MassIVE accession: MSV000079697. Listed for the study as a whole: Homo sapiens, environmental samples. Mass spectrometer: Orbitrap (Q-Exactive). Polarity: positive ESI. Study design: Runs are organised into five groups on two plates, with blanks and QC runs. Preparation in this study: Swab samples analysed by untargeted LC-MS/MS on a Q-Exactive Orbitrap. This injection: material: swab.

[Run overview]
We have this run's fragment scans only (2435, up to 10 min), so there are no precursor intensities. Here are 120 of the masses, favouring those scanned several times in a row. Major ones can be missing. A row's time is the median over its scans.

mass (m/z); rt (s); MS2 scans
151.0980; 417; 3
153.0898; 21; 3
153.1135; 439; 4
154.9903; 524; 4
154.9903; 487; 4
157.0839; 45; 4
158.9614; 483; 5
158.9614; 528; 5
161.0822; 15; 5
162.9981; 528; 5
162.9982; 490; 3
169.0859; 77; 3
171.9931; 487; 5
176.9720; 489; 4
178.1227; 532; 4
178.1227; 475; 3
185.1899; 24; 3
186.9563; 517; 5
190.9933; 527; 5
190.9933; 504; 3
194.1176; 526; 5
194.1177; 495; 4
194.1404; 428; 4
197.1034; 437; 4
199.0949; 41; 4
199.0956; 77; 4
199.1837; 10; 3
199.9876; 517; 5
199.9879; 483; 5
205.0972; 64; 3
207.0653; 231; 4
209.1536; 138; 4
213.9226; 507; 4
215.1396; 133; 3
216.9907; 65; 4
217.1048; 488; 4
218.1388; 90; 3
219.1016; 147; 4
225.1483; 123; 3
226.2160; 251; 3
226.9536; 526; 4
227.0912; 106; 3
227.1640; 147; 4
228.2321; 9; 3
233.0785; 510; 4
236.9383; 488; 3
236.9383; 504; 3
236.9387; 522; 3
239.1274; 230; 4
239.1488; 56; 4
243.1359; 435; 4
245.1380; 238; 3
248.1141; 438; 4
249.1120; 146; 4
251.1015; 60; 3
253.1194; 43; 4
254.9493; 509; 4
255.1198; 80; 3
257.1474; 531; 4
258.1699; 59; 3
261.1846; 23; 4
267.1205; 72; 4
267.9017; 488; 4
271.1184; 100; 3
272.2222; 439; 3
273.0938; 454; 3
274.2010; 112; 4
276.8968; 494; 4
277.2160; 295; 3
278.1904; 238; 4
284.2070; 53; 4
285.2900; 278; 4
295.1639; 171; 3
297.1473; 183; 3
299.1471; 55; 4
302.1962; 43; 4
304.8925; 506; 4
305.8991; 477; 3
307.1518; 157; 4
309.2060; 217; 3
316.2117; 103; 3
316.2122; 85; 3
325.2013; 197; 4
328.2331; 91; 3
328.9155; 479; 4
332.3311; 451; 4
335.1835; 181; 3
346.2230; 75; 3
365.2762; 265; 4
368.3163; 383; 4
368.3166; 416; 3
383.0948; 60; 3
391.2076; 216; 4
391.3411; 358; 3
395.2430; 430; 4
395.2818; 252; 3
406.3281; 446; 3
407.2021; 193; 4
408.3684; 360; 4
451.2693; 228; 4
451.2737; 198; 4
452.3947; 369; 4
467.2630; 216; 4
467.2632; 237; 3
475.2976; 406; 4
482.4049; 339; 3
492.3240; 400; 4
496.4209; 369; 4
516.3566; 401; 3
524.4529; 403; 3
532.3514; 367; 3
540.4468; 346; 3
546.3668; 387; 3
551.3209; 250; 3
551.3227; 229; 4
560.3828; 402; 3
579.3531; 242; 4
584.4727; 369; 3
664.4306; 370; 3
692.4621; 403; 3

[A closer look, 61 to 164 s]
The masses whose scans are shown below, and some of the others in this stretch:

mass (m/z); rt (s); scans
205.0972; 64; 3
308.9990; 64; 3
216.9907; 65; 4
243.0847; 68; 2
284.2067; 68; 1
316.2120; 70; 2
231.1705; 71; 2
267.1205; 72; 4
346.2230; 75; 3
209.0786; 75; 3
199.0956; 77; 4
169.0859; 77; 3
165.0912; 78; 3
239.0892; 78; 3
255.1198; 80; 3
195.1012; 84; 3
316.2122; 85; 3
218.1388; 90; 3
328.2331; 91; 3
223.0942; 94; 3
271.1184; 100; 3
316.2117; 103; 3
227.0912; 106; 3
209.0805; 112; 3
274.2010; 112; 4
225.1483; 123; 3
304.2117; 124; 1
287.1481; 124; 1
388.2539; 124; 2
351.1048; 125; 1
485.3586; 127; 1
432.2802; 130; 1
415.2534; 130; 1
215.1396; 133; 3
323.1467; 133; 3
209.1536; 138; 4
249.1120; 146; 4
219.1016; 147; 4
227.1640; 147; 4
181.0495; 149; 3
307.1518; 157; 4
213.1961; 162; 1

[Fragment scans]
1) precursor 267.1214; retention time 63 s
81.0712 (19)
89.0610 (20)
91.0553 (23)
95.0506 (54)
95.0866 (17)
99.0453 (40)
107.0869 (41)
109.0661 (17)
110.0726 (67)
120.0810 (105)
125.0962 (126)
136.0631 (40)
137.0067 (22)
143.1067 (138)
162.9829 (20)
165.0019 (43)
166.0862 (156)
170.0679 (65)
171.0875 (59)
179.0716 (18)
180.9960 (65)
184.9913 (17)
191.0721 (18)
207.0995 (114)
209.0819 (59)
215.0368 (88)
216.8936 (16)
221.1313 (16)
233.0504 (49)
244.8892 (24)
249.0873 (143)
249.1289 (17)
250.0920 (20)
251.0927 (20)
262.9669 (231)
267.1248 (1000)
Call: Precursor loses C2H4O2 to 207.0995. Small ions: 171.0875 C6H11N4O2+, 143.1067 C8H15O2+, 125.0962 C8H13O+, 120.0810 C8H10N+.

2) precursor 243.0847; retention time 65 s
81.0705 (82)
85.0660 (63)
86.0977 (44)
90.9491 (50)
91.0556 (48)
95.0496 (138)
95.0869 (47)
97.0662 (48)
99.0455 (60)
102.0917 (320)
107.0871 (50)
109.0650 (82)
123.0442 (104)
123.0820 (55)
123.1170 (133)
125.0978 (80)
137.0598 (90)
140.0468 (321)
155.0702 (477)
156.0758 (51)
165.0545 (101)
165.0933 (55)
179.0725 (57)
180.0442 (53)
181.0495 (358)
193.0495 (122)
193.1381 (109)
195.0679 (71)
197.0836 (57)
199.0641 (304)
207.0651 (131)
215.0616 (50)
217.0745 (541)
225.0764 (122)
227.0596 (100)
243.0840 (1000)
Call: Precursor loses 2 H2O to 207.0651. Small ions: 155.0702 C8H11O3+, 123.0442 C7H7O2+, 109.0650 C7H9O+, 95.0496 C6H7O+, 81.0705 C6H9+.

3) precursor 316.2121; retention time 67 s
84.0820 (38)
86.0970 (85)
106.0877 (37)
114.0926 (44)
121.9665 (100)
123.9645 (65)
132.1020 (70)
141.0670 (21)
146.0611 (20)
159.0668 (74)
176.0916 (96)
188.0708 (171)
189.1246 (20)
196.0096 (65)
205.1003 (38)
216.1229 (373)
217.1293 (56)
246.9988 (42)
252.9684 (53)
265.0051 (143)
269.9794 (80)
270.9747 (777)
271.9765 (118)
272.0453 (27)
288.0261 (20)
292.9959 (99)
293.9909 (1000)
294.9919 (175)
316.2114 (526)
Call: Ion formula probably C16H30NO5+. Much of the strong signal is not assigned to this ion.

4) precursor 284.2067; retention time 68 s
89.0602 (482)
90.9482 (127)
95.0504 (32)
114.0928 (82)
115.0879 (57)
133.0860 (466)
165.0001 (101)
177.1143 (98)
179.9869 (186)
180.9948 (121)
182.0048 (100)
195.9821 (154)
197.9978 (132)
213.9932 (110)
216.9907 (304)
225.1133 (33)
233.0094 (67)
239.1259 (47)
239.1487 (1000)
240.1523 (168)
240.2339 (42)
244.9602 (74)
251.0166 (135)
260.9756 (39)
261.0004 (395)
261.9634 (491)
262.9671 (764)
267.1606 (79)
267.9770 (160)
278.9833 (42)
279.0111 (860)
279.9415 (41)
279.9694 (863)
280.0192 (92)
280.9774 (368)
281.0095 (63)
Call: Ion C12H30NO6+, likely [M+NH4]+ of C12H26O6; structure open. Much of the strong signal is not assigned to this ion.

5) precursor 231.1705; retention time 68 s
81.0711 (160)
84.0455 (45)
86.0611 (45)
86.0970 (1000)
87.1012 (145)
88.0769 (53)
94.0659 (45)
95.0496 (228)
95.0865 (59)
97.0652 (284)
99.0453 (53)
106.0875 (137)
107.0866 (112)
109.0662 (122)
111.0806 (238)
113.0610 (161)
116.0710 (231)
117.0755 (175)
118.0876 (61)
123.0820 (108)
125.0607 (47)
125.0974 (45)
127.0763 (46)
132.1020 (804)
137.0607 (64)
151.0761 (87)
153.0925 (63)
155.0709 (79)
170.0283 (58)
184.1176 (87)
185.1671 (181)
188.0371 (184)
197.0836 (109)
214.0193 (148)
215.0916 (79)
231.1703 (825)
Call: Ion C11H23N2O3+, likely [M+H]+ of C11H22N2O3; structure open. Likely class: Carboxylic acids and derivatives.
Possible structures for C11H22N2O3 [M+H]+ (probability):
  2-(5-aminopentanoylamino)-4-methylpentanoic acid, CC(C)CC(NC(=O)CCCCN)C(=O)O: 21%
  Valylleucine, CC(C)CC(NC(=O)C(N)C(C)C)C(=O)O: 6%
  none of these: 73%
Annotated peaks:
  m/z 84.0455 C4H6NO+
  m/z 86.0611 C4H8NO+
  m/z 86.0970 C5H12N+
  m/z 94.0659 C6H8N+
  m/z 95.0496 C6H7O+
  m/z 95.0865 C7H11+
  m/z 97.0652 C6H9O+
  m/z 107.0866 C8H11+
  m/z 111.0806 C7H11O+
  m/z 116.0710 C5H10NO2+
  m/z 125.0607 C7H9O2+
  m/z 127.0763 C7H11O2+
  m/z 132.1020 C6H14NO2+ (loss of C5H9NO)
  m/z 231.1703 C11H23N2O3+ (precursor)

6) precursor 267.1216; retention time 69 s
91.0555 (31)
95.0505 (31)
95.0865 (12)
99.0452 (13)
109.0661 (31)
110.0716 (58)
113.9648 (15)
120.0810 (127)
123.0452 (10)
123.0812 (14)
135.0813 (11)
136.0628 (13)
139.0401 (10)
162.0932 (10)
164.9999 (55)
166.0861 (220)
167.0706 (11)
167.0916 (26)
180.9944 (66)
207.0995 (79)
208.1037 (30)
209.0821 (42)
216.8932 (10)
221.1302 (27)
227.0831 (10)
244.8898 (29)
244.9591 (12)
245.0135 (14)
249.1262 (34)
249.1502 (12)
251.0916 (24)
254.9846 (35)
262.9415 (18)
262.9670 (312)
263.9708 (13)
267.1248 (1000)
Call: Small ions: 120.0810 C8H10N+, 110.0716 C5H8N3+.

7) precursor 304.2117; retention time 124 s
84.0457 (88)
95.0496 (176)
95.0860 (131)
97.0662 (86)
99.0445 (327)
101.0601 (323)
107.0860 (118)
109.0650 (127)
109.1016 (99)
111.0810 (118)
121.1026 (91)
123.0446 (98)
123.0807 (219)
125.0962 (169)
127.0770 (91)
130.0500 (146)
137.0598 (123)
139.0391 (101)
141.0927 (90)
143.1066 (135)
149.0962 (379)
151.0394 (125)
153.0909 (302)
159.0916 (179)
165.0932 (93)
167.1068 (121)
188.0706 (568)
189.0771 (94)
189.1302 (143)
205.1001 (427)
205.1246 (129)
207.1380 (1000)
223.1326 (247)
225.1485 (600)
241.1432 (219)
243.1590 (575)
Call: Ion C15H30NO5+, likely [M+NH4]+ of C15H26O5; structure open. This scan alone may not settle the call.
Annotated peaks:
  m/z 95.0496 C6H7O+
  m/z 95.0860 C7H11+
  m/z 99.0445 C5H7O2+
  m/z 101.0601 C5H9O2+
  m/z 107.0860 C8H11+
  m/z 109.0650 C7H9O+
  m/z 109.1016 C8H13+
  m/z 111.0810 C7H11O+
  m/z 123.0446 C7H7O2+
  m/z 123.0807 C8H11O+
  m/z 125.0962 C8H13O+
  m/z 137.0598 C8H9O2+
  m/z 139.0391 C7H7O3+
  m/z 143.1066 C8H15O2+
  m/z 149.0962 C10H13O+
  m/z 151.0394 C8H7O3+
  m/z 153.0909 C9H13O2+
  m/z 167.1068 C10H15O2+
  m/z 207.1380 C13H19O2+
  m/z 223.1326 C13H19O3+
  m/z 225.1485 C13H21O3+
  m/z 241.1432 C13H21O4+
  m/z 243.1590 C13H23O4+ (loss of C2H7NO)

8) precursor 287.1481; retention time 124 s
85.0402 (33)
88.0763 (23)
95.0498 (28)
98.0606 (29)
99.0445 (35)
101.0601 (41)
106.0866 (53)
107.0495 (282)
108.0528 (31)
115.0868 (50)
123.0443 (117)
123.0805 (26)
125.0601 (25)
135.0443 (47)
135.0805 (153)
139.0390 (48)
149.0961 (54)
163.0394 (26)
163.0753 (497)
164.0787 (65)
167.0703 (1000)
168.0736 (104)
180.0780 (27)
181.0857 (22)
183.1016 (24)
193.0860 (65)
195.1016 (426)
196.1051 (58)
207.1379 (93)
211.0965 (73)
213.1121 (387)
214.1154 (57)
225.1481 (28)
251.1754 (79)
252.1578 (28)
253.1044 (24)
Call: Ion C14H23O6+, likely [M+H]+ of C14H22O6; structure open.
Possible structures for C14H22O6 [M+H]+ (probability):
  COc1cc(CCCO)cc(OC)c1OC(CO)CO: 14%
  none of these: 86%
Annotated peaks:
  m/z 101.0601 C5H9O2+
  m/z 107.0495 C7H7O+
  m/z 123.0443 C7H7O2+
  m/z 135.0443 C8H7O2+
  m/z 135.0805 C9H11O+
  m/z 139.0390 C7H7O3+
  m/z 149.0961 C10H13O+
  m/z 167.0703 C9H11O3+
  m/z 193.0860 C11H13O3+
  m/z 195.1016 C11H15O3+ (loss of C3H8O3)
  m/z 207.1379 C13H19O2+ (loss of CH4O4)
  m/z 211.0965 C11H15O4+ (loss of C3H8O2)
  m/z 213.1121 C11H17O4+ (loss of C3H6O2)

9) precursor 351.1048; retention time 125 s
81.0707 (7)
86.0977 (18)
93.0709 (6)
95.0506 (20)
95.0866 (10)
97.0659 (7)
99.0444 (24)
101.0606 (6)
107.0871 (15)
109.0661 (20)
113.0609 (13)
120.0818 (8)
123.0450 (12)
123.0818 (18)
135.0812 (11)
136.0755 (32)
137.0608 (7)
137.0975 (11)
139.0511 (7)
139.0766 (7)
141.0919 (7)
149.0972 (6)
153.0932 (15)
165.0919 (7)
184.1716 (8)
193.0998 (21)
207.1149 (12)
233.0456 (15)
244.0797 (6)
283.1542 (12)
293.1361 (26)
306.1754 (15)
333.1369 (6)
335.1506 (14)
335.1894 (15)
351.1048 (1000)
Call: Small ions: 135.0812 C9H11O+, 99.0444 C5H7O2+.

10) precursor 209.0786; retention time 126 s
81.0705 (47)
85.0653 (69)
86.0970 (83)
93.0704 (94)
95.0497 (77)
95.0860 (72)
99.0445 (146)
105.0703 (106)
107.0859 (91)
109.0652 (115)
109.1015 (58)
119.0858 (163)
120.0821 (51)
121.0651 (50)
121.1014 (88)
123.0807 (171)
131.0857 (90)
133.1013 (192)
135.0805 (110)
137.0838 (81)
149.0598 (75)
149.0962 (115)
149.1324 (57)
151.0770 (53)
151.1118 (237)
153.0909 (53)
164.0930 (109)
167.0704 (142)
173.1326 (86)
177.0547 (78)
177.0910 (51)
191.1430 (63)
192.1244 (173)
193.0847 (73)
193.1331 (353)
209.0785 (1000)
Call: Small ions: 123.0807 C8H11O+, 109.1015 C8H13+, 109.0652 C7H9O+, 107.0859 C8H11+, 99.0445 C5H7O2+, 95.0860 C7H11+, 95.0497 C6H7O+, 93.0704 C7H9+, 85.0653 C5H9O+, 81.0705 C6H9+.

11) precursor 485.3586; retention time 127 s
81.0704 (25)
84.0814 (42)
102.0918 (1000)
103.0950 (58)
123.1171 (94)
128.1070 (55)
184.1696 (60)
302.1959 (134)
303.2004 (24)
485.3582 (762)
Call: Likely CC1(C)CC(OC(=O)CCC(=O)OC2CC(C)(C)N(CCO)C(C)(C)C2)CC(C)(C)N1CCO (C26H48N2O6, [M+H]+).
Possible structures for C26H48N2O6 [M+H]+ (probability):
  CC1(C)CC(OC(=O)CCC(=O)OC2CC(C)(C)N(CCO)C(C)(C)C2)CC(C)(C)N1CCO: 72%
  CCON1C(C)(C)CC(OC(=O)CCC(=O)OC2CC(C)(C)N(OCC)C(C)(C)C2)CC1(C)C: 4%
  none of these: 24%
Annotated peaks:
  m/z 84.0814 C5H10N+ tetrahydropyridinium (piperidine type)
  m/z 102.0918 C5H12NO+
  m/z 123.1171 C9H15+
  m/z 128.1070 C7H14NO+
  m/z 184.1696 C11H22NO+ (*C1CC(C)(C)N(CCO)C(C)(C)C1)
  m/z 302.1959 C15H28NO5+ (*OC(=O)CCC(=O)OC1CC(C)(C)N(CCO)C(C)(C)C1)
  m/z 485.3582 C26H49N2O6+ (precursor)

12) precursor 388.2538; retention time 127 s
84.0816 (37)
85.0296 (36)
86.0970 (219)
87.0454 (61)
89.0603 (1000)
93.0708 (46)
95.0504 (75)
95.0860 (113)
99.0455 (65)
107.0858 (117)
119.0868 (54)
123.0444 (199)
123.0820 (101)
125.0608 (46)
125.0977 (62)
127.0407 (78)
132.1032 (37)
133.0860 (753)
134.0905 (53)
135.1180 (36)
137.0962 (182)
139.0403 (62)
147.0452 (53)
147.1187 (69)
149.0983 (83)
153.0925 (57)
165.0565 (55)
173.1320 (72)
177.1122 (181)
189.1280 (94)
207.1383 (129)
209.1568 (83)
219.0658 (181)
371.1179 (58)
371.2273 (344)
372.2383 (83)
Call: Ion formula probably C16H38NO9+.
Annotated peaks:
  m/z 89.0603 C4H9O2+
  m/z 93.0708 C7H9+
  m/z 95.0860 C7H11+
  m/z 107.0858 C8H11+
  m/z 123.0444 C7H7O2+
  m/z 125.0608 C7H9O2+
  m/z 133.0860 C6H13O3+
  m/z 137.0962 C9H13O+
  m/z 147.0452 C9H7O2+
  m/z 173.1320 C13H17+
  m/z 177.1122 C8H17O4+
  m/z 189.1280 C13H17O+
  m/z 207.1383 C13H19O2+
  m/z 371.2273 C16H35O9+ (loss of NH3)

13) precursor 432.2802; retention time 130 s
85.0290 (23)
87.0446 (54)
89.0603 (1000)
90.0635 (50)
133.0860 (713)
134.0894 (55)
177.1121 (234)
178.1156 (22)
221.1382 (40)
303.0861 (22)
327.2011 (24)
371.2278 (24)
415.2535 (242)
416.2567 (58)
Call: Likely Nonaethylene glycol, OCCOCCOCCOCCOCCOCCOCCOCCOCCO (C18H38O10, [M+NH4]+). Likely class: Organooxygen compounds.
Possible structures for C18H38O10 [M+NH4]+ (probability):
  Nonaethylene glycol, OCCOCCOCCOCCOCCOCCOCCOCCOCCO: 88%
  none of these: 12%
Annotated peaks:
  m/z 87.0446 C4H7O2+
  m/z 89.0603 C4H9O2+ (*CCOCCO)
  m/z 133.0860 C6H13O3+ (*CCOCCOCCO)
  m/z 177.1121 C8H17O4+ (*CCOCCOCCOCCO)
  m/z 415.2535 C18H39O10+ (loss of NH3)

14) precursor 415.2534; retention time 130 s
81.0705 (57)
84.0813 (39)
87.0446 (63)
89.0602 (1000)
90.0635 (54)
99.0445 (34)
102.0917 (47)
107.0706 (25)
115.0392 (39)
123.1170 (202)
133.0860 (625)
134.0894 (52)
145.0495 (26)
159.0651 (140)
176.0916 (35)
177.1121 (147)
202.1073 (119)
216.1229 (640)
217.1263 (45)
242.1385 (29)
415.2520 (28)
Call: Comes out with scan 13, and together they fit one molecule, C18H38O10, as [M+NH4]+ there and [M+H]+ here. Likely Nonaethylene glycol, OCCOCCOCCOCCOCCOCCOCCOCCOCCO (C18H38O10, [M+H]+).
Possible structures for C18H38O10 [M+H]+ (probability):
  Nonaethylene glycol, OCCOCCOCCOCCOCCOCCOCCOCCOCCO: 86%
  none of these: 14%
Annotated peaks:
  m/z 81.0705 C6H9+
  m/z 87.0446 C4H7O2+
  m/z 89.0602 C4H9O2+ (*CCOCCO)
  m/z 123.1170 C9H15+
  m/z 133.0860 C6H13O3+ (*CCOCCOCCO)
  m/z 159.0651 C7H11O4+
  m/z 177.1121 C8H17O4+ (*CCOCCOCCOCCO)
  m/z 415.2520 C18H39O10+ (precursor)

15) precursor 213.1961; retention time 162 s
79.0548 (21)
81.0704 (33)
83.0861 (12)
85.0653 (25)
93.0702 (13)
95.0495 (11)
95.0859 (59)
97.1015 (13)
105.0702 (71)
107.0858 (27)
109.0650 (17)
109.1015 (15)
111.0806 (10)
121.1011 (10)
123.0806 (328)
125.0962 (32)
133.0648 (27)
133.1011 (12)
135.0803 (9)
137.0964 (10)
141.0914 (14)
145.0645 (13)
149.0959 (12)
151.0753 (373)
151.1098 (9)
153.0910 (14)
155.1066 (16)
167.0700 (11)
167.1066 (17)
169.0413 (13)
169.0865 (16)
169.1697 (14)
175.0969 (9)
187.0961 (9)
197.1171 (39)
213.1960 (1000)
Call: Ion formula probably C12H25N2O+. This ion alone may not settle the call.

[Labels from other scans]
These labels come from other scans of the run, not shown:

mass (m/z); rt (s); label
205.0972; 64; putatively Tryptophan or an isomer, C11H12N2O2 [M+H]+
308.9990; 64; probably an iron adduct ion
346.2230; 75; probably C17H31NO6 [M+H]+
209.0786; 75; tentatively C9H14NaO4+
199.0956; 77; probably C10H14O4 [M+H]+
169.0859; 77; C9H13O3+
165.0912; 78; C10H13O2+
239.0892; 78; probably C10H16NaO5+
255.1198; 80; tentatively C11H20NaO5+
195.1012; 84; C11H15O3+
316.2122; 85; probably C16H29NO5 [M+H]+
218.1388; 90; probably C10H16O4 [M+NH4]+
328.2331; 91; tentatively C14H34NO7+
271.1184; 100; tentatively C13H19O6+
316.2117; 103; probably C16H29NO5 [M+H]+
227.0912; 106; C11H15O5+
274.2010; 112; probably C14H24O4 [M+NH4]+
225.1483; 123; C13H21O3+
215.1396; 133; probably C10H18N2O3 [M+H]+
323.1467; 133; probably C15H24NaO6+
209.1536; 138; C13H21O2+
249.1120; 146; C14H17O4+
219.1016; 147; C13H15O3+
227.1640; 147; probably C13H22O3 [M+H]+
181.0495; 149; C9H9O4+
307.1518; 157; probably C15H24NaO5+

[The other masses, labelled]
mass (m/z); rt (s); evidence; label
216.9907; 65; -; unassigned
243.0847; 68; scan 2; unassigned
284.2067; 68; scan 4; probably C12H26O6 [M+NH4]+ (the spectrum may be mixed)
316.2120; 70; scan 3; tentatively C16H30NO5+ (the spectrum may be mixed)
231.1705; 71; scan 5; probably C11H22N2O3 [M+H]+
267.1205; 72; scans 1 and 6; unassigned
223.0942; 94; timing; probably [M+Na]+ of the molecule that gives 218.1388 (C10H16O4)
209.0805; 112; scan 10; unassigned
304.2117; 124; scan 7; probably C15H26O5 [M+NH4]+
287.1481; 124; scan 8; probably C14H22O6 [M+H]+
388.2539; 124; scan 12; tentatively C16H38NO9+
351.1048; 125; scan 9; unassigned
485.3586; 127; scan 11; likely CC1(C)CC(OC(=O)CCC(=O)OC2CC(C)(C)N(CCO)C(C)(C)C2)CC(C)(C)N1CCO, C26H48N2O6 [M+H]+, usually a lab contaminant
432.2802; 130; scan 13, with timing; probably [M+NH4]+ of the molecule that gives 415.2534 (likely Nonaethylene glycol), usually a lab contaminant
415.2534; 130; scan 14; likely Nonaethylene glycol, C18H38O10 [M+H]+, usually a lab contaminant
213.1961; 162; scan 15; tentatively C12H25N2O+

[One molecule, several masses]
- At 90 s, 2 masses probably come from one molecule, C10H16O4: 218.1388 [M+NH4]+ and 223.0942 [M+Na]+.
- At 130 s, 2 masses probably come from one molecule, likely Nonaethylene glycol (C18H38O10), usually a lab contaminant: 415.2534 [M+H]+ and 432.2802 [M+NH4]+.